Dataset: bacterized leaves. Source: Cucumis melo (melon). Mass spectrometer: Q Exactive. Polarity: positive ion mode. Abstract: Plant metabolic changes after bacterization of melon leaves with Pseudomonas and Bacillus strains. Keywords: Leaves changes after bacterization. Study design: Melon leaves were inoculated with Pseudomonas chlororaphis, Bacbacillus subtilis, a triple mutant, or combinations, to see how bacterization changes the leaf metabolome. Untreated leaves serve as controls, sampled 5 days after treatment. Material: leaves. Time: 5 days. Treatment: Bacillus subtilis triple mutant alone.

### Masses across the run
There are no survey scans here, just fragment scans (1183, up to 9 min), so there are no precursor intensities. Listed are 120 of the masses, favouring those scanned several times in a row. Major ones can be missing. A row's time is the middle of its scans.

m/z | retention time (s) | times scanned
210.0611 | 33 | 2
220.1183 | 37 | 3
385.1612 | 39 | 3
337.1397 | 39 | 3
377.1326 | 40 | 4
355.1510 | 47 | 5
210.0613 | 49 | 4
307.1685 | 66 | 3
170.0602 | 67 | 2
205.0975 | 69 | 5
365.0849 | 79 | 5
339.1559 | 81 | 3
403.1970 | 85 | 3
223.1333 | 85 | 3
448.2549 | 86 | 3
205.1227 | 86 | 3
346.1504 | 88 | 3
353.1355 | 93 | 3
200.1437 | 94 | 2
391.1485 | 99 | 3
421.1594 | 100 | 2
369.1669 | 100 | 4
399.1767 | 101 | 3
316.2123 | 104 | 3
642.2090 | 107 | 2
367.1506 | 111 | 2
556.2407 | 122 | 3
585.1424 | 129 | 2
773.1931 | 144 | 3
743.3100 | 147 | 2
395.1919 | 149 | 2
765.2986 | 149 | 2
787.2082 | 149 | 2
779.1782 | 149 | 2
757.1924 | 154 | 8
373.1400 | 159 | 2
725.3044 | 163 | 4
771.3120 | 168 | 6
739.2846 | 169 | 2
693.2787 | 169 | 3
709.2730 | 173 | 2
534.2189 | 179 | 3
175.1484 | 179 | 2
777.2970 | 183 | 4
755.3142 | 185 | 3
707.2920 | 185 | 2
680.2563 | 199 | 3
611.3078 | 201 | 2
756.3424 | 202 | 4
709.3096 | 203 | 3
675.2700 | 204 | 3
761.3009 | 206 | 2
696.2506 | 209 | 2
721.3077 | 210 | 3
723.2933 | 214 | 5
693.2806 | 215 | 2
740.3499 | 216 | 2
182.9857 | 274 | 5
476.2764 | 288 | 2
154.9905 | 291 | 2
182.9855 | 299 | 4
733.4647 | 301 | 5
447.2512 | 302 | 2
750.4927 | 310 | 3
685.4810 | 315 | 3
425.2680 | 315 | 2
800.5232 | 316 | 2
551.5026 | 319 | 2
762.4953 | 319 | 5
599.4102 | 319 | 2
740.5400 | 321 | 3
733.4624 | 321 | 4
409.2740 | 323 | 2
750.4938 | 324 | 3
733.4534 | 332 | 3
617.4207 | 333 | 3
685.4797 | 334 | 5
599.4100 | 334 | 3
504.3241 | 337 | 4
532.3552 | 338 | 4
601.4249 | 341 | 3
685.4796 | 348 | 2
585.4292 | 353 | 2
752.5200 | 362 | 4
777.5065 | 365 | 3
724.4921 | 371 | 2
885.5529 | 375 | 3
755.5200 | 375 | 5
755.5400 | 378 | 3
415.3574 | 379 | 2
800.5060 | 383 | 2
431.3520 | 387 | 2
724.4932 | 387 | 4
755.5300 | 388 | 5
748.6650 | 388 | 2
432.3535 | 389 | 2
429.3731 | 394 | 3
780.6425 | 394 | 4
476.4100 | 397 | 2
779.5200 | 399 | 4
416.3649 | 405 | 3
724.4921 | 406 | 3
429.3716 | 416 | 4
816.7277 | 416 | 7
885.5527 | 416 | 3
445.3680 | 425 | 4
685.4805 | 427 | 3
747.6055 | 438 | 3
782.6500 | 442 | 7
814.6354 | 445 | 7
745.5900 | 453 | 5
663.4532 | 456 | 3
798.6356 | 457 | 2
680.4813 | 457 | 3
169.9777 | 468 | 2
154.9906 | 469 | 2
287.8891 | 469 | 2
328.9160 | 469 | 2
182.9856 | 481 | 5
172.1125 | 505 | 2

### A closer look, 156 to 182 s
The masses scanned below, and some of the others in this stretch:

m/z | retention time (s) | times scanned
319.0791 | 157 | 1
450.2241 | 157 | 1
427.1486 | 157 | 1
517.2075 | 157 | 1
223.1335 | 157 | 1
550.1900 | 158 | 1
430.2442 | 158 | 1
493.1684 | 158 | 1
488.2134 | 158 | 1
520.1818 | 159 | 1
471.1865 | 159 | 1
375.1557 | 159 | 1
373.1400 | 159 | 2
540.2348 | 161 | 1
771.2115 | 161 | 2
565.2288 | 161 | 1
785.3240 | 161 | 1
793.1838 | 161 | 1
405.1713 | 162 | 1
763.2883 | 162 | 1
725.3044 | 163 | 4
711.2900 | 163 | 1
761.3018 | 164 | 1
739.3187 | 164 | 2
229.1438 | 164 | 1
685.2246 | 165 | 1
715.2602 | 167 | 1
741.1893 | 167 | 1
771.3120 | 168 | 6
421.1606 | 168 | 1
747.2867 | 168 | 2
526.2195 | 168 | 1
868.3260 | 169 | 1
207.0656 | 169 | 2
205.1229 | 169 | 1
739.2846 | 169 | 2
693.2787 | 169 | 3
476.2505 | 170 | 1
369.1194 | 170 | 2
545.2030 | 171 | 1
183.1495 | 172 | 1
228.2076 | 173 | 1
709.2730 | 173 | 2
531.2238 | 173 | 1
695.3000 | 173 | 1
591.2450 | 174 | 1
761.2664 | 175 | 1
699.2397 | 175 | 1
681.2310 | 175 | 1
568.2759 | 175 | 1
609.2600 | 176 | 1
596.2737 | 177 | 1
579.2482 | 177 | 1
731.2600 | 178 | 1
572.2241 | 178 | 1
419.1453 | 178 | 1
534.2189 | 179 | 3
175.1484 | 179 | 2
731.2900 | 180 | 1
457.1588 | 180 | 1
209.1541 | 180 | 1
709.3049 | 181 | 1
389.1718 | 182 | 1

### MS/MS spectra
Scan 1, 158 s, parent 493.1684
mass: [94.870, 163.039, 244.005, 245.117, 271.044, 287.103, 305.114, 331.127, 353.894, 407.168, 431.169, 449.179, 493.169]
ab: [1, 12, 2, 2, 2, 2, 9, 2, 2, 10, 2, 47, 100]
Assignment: C22H30NaO11+; most likely C22H30O11 as [M+Na]+. No structure assigned.
Fragment ions: m/z 163.039 C9H7O3+ | m/z 245.117 C15H17O3+ | m/z 271.044 C9H12NaO8+ | m/z 407.168 C19H28NaO8+ loss of C3H2O3 | m/z 449.179 C21H30NaO9+ loss of CO2 | m/z 493.169 C22H30NaO11+ precursor

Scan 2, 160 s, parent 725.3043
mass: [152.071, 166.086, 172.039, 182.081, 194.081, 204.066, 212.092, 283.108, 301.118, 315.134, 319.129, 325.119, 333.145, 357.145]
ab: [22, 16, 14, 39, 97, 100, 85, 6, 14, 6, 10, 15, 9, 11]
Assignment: Fragments with one fitting formula: 152.071 C8H10NO2+. Ranked ion formulas (unconfirmed): C36H45N4O12+, score 0.13.

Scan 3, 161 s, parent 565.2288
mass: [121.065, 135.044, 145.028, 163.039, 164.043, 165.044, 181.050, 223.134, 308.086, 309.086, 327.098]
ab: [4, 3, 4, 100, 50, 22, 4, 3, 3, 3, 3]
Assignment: C28H37O12+; most likely C28H36O12 as [M+H]+. No structure assigned.
Fragment ions: m/z 121.065 C8H9O+ | m/z 145.028 C9H5O2+ | m/z 163.039 C9H7O3+

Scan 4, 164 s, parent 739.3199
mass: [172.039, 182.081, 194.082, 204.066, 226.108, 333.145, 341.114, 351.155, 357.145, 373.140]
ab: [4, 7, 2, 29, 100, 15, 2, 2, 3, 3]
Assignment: Ranked ion formulas (unconfirmed): C37H47N4O12+, score 0.14.

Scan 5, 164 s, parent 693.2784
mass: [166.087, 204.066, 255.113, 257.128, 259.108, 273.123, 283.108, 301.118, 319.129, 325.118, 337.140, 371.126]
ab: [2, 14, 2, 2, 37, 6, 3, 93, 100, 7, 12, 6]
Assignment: C35H41N4O11+; most likely C35H40N4O11 as [M+H]+. No structure assigned. Likely class: Tetrapyrroles and derivatives.
Fragment ions: m/z 204.066 C11H10NO3+ | m/z 259.108 C14H15N2O3+ | m/z 273.123 C15H17N2O3+ | m/z 301.118 C16H17N2O4+ | m/z 319.129 C16H19N2O5+ | m/z 325.118 C18H17N2O4+ | m/z 337.140 C16H21N2O6+
Chance of each structure for C35H40N4O11 [M+H]+: COC(=O)C1C(=O)c2c([nH]c(Cc3[nH]c(C=O)c(C)c3CCO)c2C)C1c1[nH]c(C=C2NC(=O)C(C(O)CO)=C2CO)c(C)c1CCC(=O)O (in silico) 0.11 | other 0.89

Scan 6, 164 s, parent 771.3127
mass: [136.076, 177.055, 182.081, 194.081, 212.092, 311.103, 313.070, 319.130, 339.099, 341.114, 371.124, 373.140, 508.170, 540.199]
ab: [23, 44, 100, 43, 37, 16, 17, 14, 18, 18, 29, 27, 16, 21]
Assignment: Fragments with one fitting formula: 136.076 C8H10NO+. Possible markers: 136.076 (tyrosine immonium).

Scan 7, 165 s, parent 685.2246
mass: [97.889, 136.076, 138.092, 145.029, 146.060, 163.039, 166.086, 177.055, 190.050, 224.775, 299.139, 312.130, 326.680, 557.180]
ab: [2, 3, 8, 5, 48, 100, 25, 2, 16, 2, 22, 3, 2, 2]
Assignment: Fragments with one fitting formula: 138.092 C8H12NO+. Ranked ion formulas (unconfirmed): C33H37N2O14+, score 0.29.

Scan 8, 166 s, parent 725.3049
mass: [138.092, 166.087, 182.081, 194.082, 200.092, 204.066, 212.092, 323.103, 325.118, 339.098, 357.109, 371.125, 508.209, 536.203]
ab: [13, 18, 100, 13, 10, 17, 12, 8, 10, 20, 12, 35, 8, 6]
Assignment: Best ion formula, uncertain: C36H45N4O12+. This ion alone may not settle the call.
Fragment ions: m/z 138.092 C8H12NO+ | m/z 166.087 C9H12NO2+ | m/z 182.081 C9H12NO3+ | m/z 194.082 C10H12NO3+ | m/z 200.092 C9H14NO4+ | m/z 204.066 C11H10NO3+ | m/z 212.092 C10H14NO4+ | m/z 323.103 C18H15N2O4+ | m/z 325.118 C18H17N2O4+ | m/z 339.098 C18H15N2O5+ | m/z 357.109 C18H17N2O6+ | m/z 371.125 C19H19N2O6+ | m/z 508.209 C27H30N3O7+ | m/z 536.203 C28H30N3O8+

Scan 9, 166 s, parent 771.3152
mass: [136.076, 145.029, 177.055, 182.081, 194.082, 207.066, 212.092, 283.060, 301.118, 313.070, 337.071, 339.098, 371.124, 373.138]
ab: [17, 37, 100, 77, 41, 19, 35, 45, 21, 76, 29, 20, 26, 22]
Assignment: Fragments with one fitting formula: 136.076 C8H10NO+. Possible markers: 136.076 (tyrosine immonium).

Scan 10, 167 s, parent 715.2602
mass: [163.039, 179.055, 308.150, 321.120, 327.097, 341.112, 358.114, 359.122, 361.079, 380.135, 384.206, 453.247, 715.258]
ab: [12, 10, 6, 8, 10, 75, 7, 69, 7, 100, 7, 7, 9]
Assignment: Appears at about the same time as scan 5, and together they fit one molecule, C35H40N4O11, as [M+H]+ there and [M+Na]+ here. That would make the ion C35H40N4NaO11+.
Fragment ions: m/z 163.039 C9H7O3+ | m/z 179.055 C6H11O6+ | m/z 308.150 C16H22NO5+ | m/z 327.097 C17H15N2O5+ | m/z 341.112 C16H18N2NaO5+ | m/z 358.114 C15H20NO9+ | m/z 359.122 C16H20N2NaO6+ | m/z 361.079 C15H13N4O7+ | m/z 380.135 C18H22NO8+ | m/z 715.258 C35H40N4NaO11+ precursor

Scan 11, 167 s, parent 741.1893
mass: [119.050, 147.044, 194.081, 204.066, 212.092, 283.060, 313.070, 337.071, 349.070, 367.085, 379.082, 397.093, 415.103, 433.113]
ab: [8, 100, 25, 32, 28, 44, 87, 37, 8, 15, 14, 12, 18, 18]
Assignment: Ranked ion formulas (unconfirmed): C33H33N4O16+, score 0.23.

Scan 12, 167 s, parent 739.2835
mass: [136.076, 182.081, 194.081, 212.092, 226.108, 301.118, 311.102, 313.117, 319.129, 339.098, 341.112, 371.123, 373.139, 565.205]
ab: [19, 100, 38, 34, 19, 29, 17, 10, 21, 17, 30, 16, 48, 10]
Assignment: Ranked ion formulas (unconfirmed): C37H47N4O8S2+, score 0.53. The first would be C37H46N4O8S2 as [M+H]+. Under C37H47N4O8S2+: assigned product ions: 226.108 C11H16NO4+, 212.092 C10H14NO4+, 194.081 C10H12NO3+, 182.081 C9H12NO3+, 136.076 C8H10NO+.

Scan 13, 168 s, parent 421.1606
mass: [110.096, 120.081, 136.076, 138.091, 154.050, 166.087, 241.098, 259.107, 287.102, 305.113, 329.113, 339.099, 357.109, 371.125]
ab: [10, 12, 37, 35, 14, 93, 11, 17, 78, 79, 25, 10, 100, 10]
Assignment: C20H25N2O8+; most likely C20H24N2O8 as [M+H]+. No structure assigned.
Fragment ions: m/z 110.096 C7H12N+ | m/z 120.081 C8H10N+ | m/z 136.076 C8H10NO+ | m/z 138.091 C8H12NO+ | m/z 154.050 C7H8NO3+ | m/z 166.087 C9H12NO2+ | m/z 241.098 C14H13N2O2+ | m/z 259.107 C14H15N2O3+ | m/z 287.102 C15H15N2O4+ | m/z 305.113 C15H17N2O5+ | m/z 329.113 C17H17N2O5+ loss of C3H8O3 | m/z 339.099 C18H15N2O5+ | m/z 357.109 C18H17N2O6+ | m/z 371.125 C19H19N2O6+

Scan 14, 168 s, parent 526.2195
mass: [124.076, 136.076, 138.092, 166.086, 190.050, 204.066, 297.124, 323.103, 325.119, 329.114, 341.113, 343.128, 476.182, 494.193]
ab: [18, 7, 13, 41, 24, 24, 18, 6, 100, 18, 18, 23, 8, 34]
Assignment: C27H32N3O8+; most likely C27H31N3O8 as [M+H]+. No structure assigned.
Fragment ions: m/z 124.076 C7H10NO+ | m/z 136.076 C8H10NO+ | m/z 138.092 C8H12NO+ | m/z 166.086 C9H12NO2+ | m/z 190.050 C10H8NO3+ | m/z 204.066 C11H10NO3+ | m/z 297.124 C17H17N2O3+ | m/z 323.103 C18H15N2O4+ | m/z 325.119 C18H17N2O4+ | m/z 329.114 C17H17N2O5+ | m/z 341.113 C18H17N2O5+ | m/z 343.128 C18H19N2O5+ | m/z 476.182 C26H26N3O6+ | m/z 494.193 C26H28N3O7+ loss of CH4O

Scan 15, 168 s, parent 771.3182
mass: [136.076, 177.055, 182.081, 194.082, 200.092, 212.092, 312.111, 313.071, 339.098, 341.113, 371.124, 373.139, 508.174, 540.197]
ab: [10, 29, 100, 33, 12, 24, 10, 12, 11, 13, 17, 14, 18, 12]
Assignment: Fragments with one fitting formula: 136.076 C8H10NO+.

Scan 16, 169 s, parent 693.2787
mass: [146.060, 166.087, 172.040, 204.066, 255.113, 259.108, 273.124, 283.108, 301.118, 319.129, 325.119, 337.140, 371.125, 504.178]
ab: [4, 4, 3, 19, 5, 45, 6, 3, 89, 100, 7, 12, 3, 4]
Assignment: C35H41N4O11+; most likely C35H40N4O11 as [M+H]+. No structure assigned.
Fragment ions: m/z 166.087 C9H12NO2+ | m/z 204.066 C11H10NO3+ | m/z 255.113 C15H15N2O2+ | m/z 259.108 C14H15N2O3+ | m/z 273.124 C15H17N2O3+ | m/z 301.118 C16H17N2O4+ | m/z 319.129 C16H19N2O5+ | m/z 325.119 C18H17N2O4+ | m/z 337.140 C16H21N2O6+ | m/z 504.178 C27H26N3O7+

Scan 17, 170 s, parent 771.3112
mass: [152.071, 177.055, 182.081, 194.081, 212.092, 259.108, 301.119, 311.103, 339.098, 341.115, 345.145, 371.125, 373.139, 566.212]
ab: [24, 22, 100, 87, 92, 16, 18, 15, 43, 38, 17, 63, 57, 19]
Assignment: Fragments with one fitting formula: 152.071 C8H10NO2+.

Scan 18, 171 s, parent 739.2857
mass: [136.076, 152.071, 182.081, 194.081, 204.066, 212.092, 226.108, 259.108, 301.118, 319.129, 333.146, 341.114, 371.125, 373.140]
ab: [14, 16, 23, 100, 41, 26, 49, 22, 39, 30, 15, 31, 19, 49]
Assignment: Fragments with one fitting formula: 152.071 C8H10NO2+, 136.076 C8H10NO+.

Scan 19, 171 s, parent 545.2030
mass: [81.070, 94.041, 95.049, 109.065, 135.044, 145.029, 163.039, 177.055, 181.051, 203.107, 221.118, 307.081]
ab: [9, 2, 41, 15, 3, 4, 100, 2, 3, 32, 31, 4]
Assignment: The ion is C28H33O11+.
Fragment ions: m/z 81.070 C6H9+ | m/z 95.049 C6H7O+ | m/z 109.065 C7H9O+ | m/z 163.039 C9H7O3+ | m/z 203.107 C13H15O2+ | m/z 221.118 C13H17O3+ | m/z 307.081 C15H15O7+

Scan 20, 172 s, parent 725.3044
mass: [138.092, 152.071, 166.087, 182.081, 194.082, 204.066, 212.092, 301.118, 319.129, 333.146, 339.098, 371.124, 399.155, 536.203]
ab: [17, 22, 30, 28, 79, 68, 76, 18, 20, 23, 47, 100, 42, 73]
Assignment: Best ion formula, uncertain: C36H45N4O12+. This ion alone may not settle the call.
Fragment ions: m/z 138.092 C8H12NO+ | m/z 152.071 C8H10NO2+ | m/z 166.087 C9H12NO2+ | m/z 182.081 C9H12NO3+ | m/z 194.082 C10H12NO3+ | m/z 204.066 C11H10NO3+ | m/z 212.092 C10H14NO4+ | m/z 301.118 C16H17N2O4+ | m/z 319.129 C16H19N2O5+ | m/z 333.146 C17H21N2O5+ | m/z 339.098 C18H15N2O5+ | m/z 371.124 C19H19N2O6+ | m/z 399.155 C21H23N2O6+ | m/z 536.203 C28H30N3O8+

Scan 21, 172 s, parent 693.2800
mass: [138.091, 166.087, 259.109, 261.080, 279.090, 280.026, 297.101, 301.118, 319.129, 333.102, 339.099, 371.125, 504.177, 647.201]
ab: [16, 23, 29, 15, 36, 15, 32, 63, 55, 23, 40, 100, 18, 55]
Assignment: Best ion formula, uncertain: C35H41N4O11+. A better scan would help confirm this.
Fragment ions: m/z 138.091 C8H12NO+ | m/z 166.087 C9H12NO2+ | m/z 259.109 C14H15N2O3+ | m/z 297.101 C17H15NO4+• | m/z 301.118 C16H17N2O4+ | m/z 319.129 C16H19N2O5+ | m/z 371.125 C19H19N2O6+ | m/z 504.177 C27H26N3O7+

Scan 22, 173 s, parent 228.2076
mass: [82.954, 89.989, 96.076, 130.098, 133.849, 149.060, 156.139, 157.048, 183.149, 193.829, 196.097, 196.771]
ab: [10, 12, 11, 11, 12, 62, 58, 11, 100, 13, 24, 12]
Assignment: C12H26N3O+; most likely C12H25N3O as [M+H]+. No structure assigned. A better scan would help confirm this.
Fragment ions: m/z 130.098 C5H12N3O+ loss of C7H14 | m/z 156.139 C9H18NO+ loss of C3H8N2 | m/z 183.149 C10H19N2O+ loss of C2H7N

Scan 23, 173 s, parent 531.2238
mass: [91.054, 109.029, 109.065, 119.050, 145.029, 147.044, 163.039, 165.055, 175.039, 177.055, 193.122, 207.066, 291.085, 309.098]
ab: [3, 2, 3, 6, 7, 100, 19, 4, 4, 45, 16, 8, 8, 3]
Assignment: Best ion formula, uncertain: C28H35O10+.
Fragment ions: m/z 119.050 C8H7O+ | m/z 145.029 C9H5O2+ | m/z 147.044 C9H7O2+ | m/z 163.039 C9H7O3+ | m/z 177.055 C10H9O3+ | m/z 193.122 C12H17O2+ | m/z 207.066 C11H11O4+

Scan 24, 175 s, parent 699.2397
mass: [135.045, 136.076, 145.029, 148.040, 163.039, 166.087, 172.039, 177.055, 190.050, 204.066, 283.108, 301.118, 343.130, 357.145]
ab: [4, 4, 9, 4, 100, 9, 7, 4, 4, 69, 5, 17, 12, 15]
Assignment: Fragments with one fitting formula: 166.087 C9H12NO2+. Ranked ion formulas (unconfirmed): C34H39N2O14+, score 0.16.

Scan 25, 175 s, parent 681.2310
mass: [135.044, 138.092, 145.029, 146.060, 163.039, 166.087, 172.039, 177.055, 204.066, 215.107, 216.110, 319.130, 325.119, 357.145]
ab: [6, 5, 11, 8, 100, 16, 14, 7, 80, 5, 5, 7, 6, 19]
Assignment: Best ion formula, uncertain: C34H37N2O13+.
Fragment ions: m/z 135.044 C8H7O2+ | m/z 138.092 C8H12NO+ | m/z 145.029 C9H5O2+ | m/z 146.060 C9H8NO+ | m/z 163.039 C9H7O3+ | m/z 166.087 C9H12NO2+ | m/z 172.039 C10H6NO2+ | m/z 177.055 C10H9O3+ | m/z 204.066 C11H10NO3+ | m/z 215.107 C14H15O2+ | m/z 319.130 C16H19N2O5+ | m/z 325.119 C18H17N2O4+ | m/z 357.145 C19H21N2O5+

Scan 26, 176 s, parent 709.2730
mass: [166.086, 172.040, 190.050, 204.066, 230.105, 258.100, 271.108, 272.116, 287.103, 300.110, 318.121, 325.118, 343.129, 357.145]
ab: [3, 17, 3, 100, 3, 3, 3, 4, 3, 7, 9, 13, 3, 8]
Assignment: Best ion formula, uncertain: C35H41N4O12+.
Fragment ions: m/z 172.040 C10H6NO2+ | m/z 204.066 C11H10NO3+ | m/z 325.118 C18H17N2O4+ | m/z 357.145 C19H21N2O5+
Chance of each structure for C35H40N4O12 [M+H]+: COC(=O)C1C(=O)c2c([nH]c(Cc3[nH]c(C=O)c(C)c3CCO)c2C)C1c1[nH]c(CC2NC(=O)C(C(O)CO)=C2C(=O)O)c(C)c1CCC(=O)O (in silico) 0.12 | other 0.88

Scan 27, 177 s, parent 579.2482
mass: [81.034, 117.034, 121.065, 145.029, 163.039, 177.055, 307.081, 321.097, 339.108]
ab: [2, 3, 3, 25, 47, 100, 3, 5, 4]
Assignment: Formula C33H33F3N2O4 ([M+H]+), rings plus double bonds: 17. No structure assigned.
Fragment ions: m/z 145.029 C9H5O2+ | m/z 163.039 C9H7O3+ | m/z 177.055 C10H9O3+

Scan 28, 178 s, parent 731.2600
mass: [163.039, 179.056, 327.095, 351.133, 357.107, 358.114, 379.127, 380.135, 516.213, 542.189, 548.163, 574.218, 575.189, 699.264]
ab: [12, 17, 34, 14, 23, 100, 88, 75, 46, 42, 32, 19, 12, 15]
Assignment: Unassigned.

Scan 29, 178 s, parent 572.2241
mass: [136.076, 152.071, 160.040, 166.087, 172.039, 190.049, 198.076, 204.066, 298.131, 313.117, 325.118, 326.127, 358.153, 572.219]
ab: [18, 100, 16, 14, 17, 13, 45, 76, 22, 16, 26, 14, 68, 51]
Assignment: Fragments with one fitting formula: 166.087 C9H12NO2+, 152.071 C8H10NO2+, 136.076 C8H10NO+. Possible markers: 136.076 (tyrosine immonium).

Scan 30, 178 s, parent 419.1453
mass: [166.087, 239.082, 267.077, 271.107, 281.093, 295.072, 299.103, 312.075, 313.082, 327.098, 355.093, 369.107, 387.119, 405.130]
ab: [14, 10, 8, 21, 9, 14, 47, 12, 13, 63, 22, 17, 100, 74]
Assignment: Best ion formula, uncertain: C20H23N2O8+.
Fragment ions: m/z 166.087 C9H12NO2+ | m/z 239.082 C14H11N2O2+ | m/z 267.077 C15H11N2O3+ | m/z 271.107 C15H15N2O3+ | m/z 281.093 C16H13N2O3+ | m/z 299.103 C16H15N2O4+ | m/z 312.075 C16H12N2O5+• | m/z 313.082 C16H13N2O5+ | m/z 327.098 C17H15N2O5+ loss of C3H8O3 | m/z 355.093 C18H15N2O6+ | m/z 369.107 C19H17N2O6+ | m/z 387.119 C19H19N2O7+ loss of CH4O | m/z 405.130 C19H21N2O8+ loss of CH2

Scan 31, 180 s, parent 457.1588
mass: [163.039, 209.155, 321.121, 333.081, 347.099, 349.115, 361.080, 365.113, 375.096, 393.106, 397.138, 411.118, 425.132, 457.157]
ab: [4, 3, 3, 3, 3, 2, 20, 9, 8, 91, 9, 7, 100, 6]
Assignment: C21H26N2NaO8+; most likely C21H26N2O8 as [M+Na]+. No structure assigned. This ion alone may not settle the call.
Fragment ions: m/z 365.113 C20H17N2O5+ | m/z 397.138 C19H22N2NaO6+ loss of C2H4O2 | m/z 411.118 C19H20N2NaO7+ loss of C2H6O | m/z 425.132 C20H22N2NaO7+ loss of CH4O | m/z 457.157 C21H26N2NaO8+ precursor

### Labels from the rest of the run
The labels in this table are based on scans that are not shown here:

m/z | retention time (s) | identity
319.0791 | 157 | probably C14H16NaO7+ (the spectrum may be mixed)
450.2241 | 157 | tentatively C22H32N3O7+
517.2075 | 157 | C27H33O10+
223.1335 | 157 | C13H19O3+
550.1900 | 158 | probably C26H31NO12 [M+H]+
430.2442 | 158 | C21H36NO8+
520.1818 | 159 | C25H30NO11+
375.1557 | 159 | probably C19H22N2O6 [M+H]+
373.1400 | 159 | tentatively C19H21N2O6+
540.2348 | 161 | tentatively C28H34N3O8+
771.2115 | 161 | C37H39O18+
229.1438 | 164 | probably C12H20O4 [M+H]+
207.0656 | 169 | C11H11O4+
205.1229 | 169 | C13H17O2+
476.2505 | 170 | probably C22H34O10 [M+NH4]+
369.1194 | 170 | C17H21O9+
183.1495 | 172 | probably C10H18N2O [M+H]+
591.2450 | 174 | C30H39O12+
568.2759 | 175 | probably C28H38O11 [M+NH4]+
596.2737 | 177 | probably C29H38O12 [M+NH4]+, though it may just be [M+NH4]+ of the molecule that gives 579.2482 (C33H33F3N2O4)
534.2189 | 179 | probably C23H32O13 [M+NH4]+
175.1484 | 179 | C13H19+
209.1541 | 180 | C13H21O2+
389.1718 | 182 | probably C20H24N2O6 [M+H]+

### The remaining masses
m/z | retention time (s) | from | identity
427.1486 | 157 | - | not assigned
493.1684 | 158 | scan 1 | probably C22H30O11 [M+Na]+
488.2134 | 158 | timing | probably [M+NH4]+ of the molecule that gives 493.1684 (C22H30O11)
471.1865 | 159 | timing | probably [M+H]+ of the molecule that gives 493.1684 (C22H30O11)
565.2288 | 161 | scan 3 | probably C28H36O12 [M+H]+
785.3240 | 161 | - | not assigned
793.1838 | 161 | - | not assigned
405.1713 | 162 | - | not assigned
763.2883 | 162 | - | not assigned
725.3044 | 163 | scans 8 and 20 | tentatively C36H45N4O12+
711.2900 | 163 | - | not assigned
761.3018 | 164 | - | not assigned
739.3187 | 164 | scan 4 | not assigned
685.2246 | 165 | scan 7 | not assigned
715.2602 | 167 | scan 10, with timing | probably [M+Na]+ of the molecule that gives 693.2787 (C35H40N4O11)
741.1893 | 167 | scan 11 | not assigned
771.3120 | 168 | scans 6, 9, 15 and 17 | not assigned
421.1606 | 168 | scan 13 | probably C20H24N2O8 [M+H]+
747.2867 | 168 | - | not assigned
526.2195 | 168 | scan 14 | probably C27H31N3O8 [M+H]+
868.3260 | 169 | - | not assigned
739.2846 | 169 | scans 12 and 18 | not assigned
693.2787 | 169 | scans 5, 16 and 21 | probably C35H40N4O11 [M+H]+
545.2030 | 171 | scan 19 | C28H33O11+
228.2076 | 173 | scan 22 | probably C12H25N3O [M+H]+
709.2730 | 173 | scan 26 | tentatively C35H41N4O12+
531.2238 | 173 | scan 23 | tentatively C28H35O10+
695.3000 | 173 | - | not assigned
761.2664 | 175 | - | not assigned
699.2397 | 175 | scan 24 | not assigned
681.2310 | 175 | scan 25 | tentatively C34H37N2O13+
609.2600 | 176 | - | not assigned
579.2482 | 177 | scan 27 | probably C33H33F3N2O4 [M+H]+
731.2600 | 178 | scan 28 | not assigned
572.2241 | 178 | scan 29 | not assigned
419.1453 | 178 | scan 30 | tentatively C20H23N2O8+
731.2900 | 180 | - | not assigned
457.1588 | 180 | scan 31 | probably C21H26N2O8 [M+Na]+
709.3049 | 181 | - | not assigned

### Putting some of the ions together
- At 158 s, 3 masses probably come from one molecule, C22H30O11: 493.1684 [M+Na]+, 471.1865 [M+H]+ and 488.2134 [M+NH4]+.
- At 169 s, 2 masses probably come from one molecule, C35H40N4O11: 693.2787 [M+H]+ and 715.2602 [M+Na]+.